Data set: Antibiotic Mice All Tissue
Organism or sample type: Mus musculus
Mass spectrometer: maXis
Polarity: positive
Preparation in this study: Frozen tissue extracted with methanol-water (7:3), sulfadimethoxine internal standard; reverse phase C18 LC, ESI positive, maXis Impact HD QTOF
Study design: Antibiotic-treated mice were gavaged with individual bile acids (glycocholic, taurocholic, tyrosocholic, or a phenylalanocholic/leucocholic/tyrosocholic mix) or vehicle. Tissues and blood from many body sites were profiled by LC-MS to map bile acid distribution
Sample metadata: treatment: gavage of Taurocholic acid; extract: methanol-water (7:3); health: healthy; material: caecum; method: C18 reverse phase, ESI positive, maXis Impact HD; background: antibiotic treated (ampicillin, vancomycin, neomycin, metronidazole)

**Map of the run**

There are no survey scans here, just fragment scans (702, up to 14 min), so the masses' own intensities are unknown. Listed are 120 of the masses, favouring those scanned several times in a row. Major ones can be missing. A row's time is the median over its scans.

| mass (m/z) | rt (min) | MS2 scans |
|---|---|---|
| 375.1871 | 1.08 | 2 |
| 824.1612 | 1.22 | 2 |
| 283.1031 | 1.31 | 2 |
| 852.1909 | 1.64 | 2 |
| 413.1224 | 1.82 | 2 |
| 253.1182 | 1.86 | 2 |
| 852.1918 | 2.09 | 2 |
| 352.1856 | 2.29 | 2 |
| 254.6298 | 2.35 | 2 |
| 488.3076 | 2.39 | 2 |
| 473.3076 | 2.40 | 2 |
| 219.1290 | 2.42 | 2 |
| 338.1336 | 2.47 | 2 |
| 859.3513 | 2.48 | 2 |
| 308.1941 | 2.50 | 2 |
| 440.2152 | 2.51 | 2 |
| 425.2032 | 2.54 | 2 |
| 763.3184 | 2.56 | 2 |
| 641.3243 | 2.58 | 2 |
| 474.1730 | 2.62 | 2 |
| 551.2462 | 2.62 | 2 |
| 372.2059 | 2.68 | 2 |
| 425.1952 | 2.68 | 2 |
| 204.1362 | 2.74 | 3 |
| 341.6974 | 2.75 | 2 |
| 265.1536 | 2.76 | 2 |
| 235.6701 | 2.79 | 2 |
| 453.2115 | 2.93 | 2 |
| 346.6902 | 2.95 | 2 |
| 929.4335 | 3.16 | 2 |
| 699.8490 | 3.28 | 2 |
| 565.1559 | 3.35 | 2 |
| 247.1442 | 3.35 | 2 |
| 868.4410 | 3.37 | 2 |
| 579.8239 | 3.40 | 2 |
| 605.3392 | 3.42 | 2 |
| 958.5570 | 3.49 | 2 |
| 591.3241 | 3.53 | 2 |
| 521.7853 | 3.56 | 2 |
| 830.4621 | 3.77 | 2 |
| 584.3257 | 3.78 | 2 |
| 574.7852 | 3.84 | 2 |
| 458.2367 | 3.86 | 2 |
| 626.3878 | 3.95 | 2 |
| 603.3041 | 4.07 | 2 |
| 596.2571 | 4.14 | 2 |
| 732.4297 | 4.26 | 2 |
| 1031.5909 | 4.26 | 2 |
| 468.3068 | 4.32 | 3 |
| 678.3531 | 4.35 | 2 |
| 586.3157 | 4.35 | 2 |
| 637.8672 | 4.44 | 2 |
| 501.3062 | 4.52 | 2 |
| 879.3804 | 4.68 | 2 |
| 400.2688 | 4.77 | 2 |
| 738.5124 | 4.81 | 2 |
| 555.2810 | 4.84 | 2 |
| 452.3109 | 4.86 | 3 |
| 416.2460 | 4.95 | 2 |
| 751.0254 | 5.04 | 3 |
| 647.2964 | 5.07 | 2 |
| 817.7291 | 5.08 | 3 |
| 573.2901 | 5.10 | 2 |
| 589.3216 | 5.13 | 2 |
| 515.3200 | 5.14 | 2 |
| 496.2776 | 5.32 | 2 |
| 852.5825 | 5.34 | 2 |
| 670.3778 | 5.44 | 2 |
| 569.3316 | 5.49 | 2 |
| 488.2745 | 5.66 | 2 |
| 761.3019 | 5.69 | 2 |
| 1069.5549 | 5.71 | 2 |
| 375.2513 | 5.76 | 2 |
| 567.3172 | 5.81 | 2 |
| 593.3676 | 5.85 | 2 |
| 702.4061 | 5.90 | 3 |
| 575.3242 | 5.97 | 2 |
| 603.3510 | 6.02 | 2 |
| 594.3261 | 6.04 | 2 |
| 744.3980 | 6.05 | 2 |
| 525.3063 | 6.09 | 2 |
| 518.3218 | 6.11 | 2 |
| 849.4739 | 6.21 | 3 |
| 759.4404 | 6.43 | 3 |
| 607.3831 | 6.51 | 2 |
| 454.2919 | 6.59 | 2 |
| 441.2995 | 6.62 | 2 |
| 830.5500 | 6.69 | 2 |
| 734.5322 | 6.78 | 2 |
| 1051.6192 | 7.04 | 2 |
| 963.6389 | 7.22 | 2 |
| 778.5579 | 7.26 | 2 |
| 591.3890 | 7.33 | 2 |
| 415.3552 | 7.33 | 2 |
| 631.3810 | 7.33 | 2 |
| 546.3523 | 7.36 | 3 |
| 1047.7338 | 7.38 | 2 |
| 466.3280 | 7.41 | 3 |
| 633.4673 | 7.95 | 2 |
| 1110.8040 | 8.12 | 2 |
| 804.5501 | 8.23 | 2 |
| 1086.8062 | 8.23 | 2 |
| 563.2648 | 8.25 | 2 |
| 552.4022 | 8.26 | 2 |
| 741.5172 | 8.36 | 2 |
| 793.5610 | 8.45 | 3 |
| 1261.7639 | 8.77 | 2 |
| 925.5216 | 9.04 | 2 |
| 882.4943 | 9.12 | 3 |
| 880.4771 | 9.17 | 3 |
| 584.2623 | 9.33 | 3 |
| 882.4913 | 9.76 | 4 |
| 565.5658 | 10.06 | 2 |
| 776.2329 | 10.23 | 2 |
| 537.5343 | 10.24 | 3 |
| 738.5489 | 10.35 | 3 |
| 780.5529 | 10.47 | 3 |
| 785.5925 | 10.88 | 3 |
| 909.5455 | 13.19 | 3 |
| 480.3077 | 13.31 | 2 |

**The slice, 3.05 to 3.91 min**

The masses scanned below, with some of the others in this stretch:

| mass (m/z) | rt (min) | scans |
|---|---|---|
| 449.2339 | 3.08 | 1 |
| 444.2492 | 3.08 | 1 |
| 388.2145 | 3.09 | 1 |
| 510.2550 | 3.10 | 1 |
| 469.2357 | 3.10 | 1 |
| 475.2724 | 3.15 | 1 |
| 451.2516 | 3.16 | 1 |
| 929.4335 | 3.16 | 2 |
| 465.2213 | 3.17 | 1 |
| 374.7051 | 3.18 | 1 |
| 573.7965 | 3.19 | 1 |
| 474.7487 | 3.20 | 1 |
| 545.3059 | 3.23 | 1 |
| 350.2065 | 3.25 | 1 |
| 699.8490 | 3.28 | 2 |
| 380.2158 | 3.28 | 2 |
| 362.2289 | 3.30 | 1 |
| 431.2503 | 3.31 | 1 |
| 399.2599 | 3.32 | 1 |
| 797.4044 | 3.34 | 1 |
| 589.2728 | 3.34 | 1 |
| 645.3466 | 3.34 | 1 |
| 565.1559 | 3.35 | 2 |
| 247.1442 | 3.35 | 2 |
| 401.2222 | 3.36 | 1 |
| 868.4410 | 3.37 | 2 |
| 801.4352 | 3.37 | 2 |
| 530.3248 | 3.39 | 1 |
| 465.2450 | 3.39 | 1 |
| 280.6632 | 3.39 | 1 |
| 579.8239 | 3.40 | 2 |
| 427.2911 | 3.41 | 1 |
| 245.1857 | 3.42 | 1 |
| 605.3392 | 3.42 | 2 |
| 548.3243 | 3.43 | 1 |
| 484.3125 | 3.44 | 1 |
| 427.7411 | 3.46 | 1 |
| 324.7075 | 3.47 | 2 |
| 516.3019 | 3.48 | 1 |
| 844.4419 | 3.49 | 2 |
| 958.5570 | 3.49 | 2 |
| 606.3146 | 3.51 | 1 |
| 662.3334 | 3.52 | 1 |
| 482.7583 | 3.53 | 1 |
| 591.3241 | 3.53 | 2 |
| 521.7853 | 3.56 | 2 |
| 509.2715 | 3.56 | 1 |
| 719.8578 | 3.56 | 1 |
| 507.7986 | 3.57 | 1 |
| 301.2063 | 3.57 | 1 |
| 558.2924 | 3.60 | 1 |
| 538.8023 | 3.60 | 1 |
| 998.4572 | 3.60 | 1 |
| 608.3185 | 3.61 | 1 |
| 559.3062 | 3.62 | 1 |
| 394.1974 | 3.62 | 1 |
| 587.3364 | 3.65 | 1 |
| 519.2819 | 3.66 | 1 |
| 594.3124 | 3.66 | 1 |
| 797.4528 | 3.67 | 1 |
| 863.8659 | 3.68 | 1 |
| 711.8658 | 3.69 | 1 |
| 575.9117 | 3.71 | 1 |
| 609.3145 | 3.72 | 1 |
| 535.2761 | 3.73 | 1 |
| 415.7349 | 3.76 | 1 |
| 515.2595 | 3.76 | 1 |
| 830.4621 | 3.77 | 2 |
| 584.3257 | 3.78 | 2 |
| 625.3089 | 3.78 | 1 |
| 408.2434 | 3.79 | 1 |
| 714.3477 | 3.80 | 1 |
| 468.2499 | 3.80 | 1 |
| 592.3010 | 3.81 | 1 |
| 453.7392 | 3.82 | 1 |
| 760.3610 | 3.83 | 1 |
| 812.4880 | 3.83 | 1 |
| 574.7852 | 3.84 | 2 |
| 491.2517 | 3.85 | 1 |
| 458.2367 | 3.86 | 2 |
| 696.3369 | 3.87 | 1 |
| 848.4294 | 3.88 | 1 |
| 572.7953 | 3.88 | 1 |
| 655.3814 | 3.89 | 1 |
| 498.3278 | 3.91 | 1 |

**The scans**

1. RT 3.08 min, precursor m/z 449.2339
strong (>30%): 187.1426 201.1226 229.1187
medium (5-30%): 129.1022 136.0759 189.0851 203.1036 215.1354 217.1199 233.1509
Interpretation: Unknown.

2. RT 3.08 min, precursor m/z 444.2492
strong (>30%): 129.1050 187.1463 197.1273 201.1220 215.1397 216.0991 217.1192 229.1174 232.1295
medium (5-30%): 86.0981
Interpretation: Candidate ion formulas, none certain: C24H34N3O5+, score 0.17.

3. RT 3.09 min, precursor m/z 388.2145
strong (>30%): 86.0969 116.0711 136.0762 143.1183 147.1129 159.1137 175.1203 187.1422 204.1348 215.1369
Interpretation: Fragments with one fitting formula: 143.1183 C7H15N2O+, 136.0762 C8H10NO+, 116.0711 C5H10NO2+, 86.0969 C5H12N+.

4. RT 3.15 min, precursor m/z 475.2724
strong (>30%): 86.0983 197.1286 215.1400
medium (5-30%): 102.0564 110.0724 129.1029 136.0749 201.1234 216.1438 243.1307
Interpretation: Fragments with one fitting formula: 129.1029 C6H13N2O+.

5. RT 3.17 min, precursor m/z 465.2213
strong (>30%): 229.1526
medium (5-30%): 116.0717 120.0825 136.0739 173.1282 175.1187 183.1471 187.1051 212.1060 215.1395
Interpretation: No annotation.

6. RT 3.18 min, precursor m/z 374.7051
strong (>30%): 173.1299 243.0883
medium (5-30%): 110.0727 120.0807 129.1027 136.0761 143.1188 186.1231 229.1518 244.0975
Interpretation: Fragments with one fitting formula: 143.1188 C7H15N2O+, 136.0761 C8H10NO+, 129.1027 C6H13N2O+.

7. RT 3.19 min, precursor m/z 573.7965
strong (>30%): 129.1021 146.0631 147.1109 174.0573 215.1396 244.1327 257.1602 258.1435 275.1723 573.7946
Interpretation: Unassigned.

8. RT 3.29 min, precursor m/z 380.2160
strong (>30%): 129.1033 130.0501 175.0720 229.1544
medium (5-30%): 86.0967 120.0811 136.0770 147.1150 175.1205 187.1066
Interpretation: Fragments with one fitting formula: 130.0501 C5H8NO3+, 86.0967 C5H12N+.

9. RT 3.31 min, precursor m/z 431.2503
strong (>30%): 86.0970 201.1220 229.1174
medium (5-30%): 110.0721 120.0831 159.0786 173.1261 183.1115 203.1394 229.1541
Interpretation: Likely formula C19H34N4O7 ([M+H]+, ion C19H35N4O7+).
Fragment ions: 86.0970 C5H12N+ | 159.0786 C9H9N3+• | 183.1115 C9H15N2O2+ | 201.1220 C9H17N2O3+ | 203.1394 C9H19N2O3+ | 229.1174 C10H17N2O4+ | 229.1541 C11H21N2O3+

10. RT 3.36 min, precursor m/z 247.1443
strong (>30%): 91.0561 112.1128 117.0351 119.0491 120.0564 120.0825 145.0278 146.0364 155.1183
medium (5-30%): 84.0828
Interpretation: Candidate ion formulas, none certain: C14H19N2O2+, score 0.56. If C14H19N2O2+: assigned ions: 155.1183 C8H15N2O+, 145.0278 C9H5O2+, 119.0491 C8H7O+, 112.1128 C7H14N+.

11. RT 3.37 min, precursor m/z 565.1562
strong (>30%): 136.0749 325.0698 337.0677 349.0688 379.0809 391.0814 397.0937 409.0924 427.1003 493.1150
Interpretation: No annotation.

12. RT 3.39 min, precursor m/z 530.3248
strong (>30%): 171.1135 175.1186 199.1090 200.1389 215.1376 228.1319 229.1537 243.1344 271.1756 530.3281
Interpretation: Not annotated.

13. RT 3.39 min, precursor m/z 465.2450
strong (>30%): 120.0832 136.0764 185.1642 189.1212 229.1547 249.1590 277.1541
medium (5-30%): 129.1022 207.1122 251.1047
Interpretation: Fragments with one fitting formula: 136.0764 C8H10NO+.

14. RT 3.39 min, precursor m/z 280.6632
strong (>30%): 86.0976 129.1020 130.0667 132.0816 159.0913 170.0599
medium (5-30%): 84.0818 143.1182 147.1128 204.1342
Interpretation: Unassigned.

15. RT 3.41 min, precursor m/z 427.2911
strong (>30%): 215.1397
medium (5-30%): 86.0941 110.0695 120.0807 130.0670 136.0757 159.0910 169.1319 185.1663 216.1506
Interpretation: Fragments with one fitting formula: 159.0910 C10H11N2+.

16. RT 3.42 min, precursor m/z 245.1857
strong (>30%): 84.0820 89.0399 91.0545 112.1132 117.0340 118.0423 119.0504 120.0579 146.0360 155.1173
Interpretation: Not annotated.

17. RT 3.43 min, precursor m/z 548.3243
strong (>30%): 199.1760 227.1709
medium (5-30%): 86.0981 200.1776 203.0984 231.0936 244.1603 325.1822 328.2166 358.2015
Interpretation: Tentative composition C27H50NO8S+. This spectrum alone may not be enough to confirm it.

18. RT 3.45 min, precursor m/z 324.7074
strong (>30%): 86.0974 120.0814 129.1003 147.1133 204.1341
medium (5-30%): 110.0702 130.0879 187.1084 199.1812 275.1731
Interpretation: Fragments with one fitting formula: 86.0974 C5H12N+.

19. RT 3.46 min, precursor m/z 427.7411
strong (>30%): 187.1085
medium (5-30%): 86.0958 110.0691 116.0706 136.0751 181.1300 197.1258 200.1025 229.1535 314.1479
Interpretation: Fragments with one fitting formula: 116.0706 C5H10NO2+, 86.0958 C5H12N+.

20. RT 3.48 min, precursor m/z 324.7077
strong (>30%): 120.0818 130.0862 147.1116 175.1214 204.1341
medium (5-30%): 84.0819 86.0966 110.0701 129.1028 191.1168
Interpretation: Fragments with one fitting formula: 86.0966 C5H12N+.

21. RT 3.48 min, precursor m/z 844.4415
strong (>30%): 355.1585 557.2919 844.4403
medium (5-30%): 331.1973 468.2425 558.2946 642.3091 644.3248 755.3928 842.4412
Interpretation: Tentative composition C36H62N9O14+.
Fragment ions: 755.3928 C33H55N8O12+ (loss of C3H7NO2) | 844.4403 C36H62N9O14+ (precursor)

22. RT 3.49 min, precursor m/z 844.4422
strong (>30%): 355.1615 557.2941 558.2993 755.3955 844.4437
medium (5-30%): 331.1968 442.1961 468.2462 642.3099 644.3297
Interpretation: Tentative composition C36H62N9O14+.
Fragment ions: 755.3955 C33H55N8O12+ (loss of C3H7NO2) | 844.4437 C36H62N9O14+ (precursor)

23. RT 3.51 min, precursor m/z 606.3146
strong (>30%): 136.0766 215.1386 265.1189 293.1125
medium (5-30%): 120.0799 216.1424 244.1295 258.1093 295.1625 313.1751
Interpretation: Likely formula C29H43N5O9 ([M+H]+, ion C29H44N5O9+). A better scan would help confirm this.
Fragment ions: 136.0766 C8H10NO+ | 215.1386 C10H19N2O3+ | 244.1295 C10H18N3O4+ | 265.1189 C13H17N2O4+ | 293.1125 C14H17N2O5+ | 313.1751 C15H25N2O5+
Chance of each structure for C29H43N5O9 [M+H]+: CC(C)C(NC(=O)C1CCCN1C(=O)C(NC(=O)C(CCC(=O)O)NC(=O)C(N)Cc1ccc(O)cc1)C(C)C)C(=O)O (in silico): 14% | other: 86%

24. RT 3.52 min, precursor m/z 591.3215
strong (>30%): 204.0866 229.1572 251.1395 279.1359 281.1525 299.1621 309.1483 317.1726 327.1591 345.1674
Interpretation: Likely formula C26H46N4O11 ([M+H]+, ion C26H47N4O11+).
Fragment ions: 204.0866 C8H14NO5+ | 229.1572 C16H21O+ | 251.1395 C13H19N2O3+ | 281.1525 C19H21O2+ | 309.1483 C20H21O3+ | 345.1674 C15H25N2O7+

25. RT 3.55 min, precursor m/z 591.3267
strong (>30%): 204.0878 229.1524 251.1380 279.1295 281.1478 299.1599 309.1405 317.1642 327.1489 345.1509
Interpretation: Tentative composition C26H47N4O11+. A better scan would help confirm this.
Fragment ions: 204.0878 C8H14NO5+ | 229.1524 C11H21N2O3+ | 251.1380 C13H19N2O3+ | 279.1295 C9H19N4O6+ | 281.1478 C14H21N2O4+ | 299.1599 C14H23N2O5+ | 309.1405 C10H21N4O7+ | 327.1489 C10H23N4O8+ | 345.1509 C11H25N2O10+

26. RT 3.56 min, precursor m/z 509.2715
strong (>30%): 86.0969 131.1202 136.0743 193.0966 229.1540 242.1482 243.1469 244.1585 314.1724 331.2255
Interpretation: Fragments with one fitting formula: 86.0969 C5H12N+.

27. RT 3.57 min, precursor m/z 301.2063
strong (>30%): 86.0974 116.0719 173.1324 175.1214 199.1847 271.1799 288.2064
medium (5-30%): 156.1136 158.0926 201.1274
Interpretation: Fragments with one fitting formula: 86.0974 C5H12N+.

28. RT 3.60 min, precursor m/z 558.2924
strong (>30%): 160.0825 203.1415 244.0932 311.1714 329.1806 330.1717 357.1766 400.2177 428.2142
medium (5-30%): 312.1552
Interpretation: Tentative composition C28H40N5O7+. This spectrum alone may not be enough to confirm it.
Fragment ions: 203.1415 C14H19O+ | 244.0932 C9H14N3O5+ | 311.1714 C14H23N4O4+ | 312.1552 C14H22N3O5+ | 329.1806 C14H25N4O5+ | 357.1766 C15H25N4O6+ | 400.2177 C17H30N5O6+ (loss of C11H10O)

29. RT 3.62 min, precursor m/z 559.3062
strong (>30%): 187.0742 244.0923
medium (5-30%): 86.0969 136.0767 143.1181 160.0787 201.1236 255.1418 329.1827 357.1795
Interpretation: Fragments with one fitting formula: 86.0969 C5H12N+.

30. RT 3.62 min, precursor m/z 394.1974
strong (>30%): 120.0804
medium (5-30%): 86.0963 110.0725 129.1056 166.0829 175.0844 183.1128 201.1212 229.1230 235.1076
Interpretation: Tentatively Asp-Leu-Phe, CC(C)CC(NC(=O)C(N)CC(=O)O)C(=O)NC(Cc1ccccc1)C(=O)O or a related isomer (C19H27N3O6, [M+H]+).
Fragment ions: 86.0963 C5H12N+ | 166.0829 C4H12N3O4+ | 183.1128 C9H15N2O2+ | 229.1230 C15H17O2+ (loss of C4H11N3O4) | 235.1076 C12H15N2O3+ (loss of C7H13NO3)

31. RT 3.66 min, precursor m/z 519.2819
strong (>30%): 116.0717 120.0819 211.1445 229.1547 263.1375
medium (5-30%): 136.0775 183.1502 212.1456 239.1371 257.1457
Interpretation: Likely formula C26H38N4O7 ([M+H]+, ion C26H39N4O7+).
Fragment ions: 183.1502 C10H19N2O+ | 211.1445 C11H19N2O2+ | 229.1547 C11H21N2O3+ | 239.1371 C12H19N2O3+ | 257.1457 C7H21N4O6+ | 263.1375 C14H19N2O3+

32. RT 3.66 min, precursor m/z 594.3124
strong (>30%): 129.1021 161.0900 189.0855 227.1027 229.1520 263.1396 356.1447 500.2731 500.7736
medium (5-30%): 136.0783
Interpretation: No annotation.

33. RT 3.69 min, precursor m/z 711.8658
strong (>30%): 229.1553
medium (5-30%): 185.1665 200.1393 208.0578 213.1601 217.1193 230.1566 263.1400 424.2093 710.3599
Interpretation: No confident match or formula.

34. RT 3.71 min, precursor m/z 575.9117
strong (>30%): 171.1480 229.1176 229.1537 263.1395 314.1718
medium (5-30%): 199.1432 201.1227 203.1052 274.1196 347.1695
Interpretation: No annotation.

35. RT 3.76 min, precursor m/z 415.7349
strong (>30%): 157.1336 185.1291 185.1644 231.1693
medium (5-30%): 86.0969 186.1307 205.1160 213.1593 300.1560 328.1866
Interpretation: Fragments with one fitting formula: 86.0969 C5H12N+.

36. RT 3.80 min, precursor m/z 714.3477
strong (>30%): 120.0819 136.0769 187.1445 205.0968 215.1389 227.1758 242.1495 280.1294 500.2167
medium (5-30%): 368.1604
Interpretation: Likely formula C34H47N7O10 ([M+H]+, ion C34H48N7O10+).
Fragment ions: 187.1445 C9H19N2O2+ | 205.0968 C11H13N2O2+ | 215.1389 C10H19N2O3+ | 227.1758 C12H23N2O2+ | 242.1495 C11H20N3O3+

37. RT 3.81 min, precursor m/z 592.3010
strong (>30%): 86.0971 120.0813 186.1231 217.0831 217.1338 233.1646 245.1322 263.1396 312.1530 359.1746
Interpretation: Likely formula C28H41N5O9 ([M+H]+, ion C28H42N5O9+). A better scan would help confirm this.
Fragment ions: 86.0971 C5H12N+ | 186.1231 C8H16N3O2+ | 217.0831 C8H13N2O5+ | 217.1338 C13H17N2O+ | 233.1646 C14H21N2O+ | 245.1322 C19H17+ | 263.1396 C14H19N2O3+ | 359.1746 C11H27N4O9+

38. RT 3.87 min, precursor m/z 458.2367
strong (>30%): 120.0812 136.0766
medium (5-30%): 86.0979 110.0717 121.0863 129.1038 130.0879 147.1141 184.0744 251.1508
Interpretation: Fragments with one fitting formula: 136.0766 C8H10NO+.

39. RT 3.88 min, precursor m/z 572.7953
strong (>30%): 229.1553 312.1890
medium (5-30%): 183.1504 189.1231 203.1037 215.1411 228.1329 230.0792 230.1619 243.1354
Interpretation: Unknown.

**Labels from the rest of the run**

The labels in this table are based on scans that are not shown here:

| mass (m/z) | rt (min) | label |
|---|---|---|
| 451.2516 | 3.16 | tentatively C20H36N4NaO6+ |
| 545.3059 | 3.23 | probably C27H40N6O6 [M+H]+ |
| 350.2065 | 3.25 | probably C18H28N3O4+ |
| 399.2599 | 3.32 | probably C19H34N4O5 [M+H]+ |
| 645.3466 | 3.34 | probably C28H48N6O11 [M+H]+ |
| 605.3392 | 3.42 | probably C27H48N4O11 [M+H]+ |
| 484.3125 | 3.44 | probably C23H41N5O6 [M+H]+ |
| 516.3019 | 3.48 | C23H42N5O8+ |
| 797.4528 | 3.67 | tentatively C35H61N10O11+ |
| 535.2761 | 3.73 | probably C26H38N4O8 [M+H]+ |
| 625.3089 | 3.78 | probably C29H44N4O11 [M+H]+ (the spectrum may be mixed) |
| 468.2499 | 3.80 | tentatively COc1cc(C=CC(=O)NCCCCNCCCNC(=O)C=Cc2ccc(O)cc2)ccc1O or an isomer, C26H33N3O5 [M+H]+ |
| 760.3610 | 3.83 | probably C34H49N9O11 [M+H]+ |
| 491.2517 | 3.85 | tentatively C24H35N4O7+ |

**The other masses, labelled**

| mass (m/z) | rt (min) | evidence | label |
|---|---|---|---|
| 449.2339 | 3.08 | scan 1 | unknown |
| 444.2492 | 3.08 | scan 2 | unknown |
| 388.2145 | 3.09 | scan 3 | unknown |
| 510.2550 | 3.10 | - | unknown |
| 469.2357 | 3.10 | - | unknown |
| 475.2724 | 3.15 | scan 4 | unknown |
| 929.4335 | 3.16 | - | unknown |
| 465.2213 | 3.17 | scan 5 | unknown |
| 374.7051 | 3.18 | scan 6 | unknown |
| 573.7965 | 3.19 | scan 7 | unknown |
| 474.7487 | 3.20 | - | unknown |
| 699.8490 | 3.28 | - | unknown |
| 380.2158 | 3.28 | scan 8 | unknown |
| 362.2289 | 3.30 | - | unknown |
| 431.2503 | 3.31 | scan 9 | probably C19H34N4O7 [M+H]+ |
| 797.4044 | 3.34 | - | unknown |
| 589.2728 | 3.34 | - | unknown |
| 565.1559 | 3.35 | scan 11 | unknown |
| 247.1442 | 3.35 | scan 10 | unknown |
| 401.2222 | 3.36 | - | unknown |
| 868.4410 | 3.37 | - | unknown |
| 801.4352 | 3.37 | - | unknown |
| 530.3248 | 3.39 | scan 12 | unknown |
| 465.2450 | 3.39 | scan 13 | unknown |
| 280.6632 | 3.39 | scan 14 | unknown |
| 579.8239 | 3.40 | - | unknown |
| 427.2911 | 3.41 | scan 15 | unknown |
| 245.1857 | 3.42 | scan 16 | unknown |
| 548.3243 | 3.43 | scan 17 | tentatively C27H50NO8S+ |
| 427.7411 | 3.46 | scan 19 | unknown |
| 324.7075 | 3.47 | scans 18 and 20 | unknown |
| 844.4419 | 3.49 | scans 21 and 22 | tentatively C36H62N9O14+ |
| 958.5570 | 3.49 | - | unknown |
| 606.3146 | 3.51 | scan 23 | probably C29H43N5O9 [M+H]+ |
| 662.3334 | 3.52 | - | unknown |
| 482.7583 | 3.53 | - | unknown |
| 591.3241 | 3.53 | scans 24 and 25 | probably C26H46N4O11 [M+H]+ |
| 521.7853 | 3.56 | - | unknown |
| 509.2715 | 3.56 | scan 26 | unknown |
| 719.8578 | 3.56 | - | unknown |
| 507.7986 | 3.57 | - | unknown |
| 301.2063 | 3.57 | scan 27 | unknown |
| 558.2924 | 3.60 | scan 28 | tentatively C28H40N5O7+ |
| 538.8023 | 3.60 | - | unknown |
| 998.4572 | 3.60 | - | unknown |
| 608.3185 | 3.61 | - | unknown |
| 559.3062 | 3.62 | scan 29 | unknown |
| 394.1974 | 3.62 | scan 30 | tentatively Asp-Leu-Phe or an isomer, C19H27N3O6 [M+H]+ |
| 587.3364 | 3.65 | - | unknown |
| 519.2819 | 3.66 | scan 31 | probably C26H38N4O7 [M+H]+ |
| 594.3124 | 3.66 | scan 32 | unknown |
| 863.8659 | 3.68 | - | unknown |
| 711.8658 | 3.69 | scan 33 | unknown |
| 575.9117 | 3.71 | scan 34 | unknown |
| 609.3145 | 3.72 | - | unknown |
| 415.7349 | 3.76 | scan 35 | unknown |
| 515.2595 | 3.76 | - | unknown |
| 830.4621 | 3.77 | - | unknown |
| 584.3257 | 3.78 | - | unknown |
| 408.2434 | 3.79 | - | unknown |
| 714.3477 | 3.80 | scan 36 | probably C34H47N7O10 [M+H]+ |
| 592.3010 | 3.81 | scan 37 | probably C28H41N5O9 [M+H]+ |
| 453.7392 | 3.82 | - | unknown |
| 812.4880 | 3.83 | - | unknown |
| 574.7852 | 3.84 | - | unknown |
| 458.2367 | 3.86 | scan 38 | unknown |
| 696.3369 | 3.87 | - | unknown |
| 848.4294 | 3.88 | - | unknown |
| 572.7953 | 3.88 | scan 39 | unknown |
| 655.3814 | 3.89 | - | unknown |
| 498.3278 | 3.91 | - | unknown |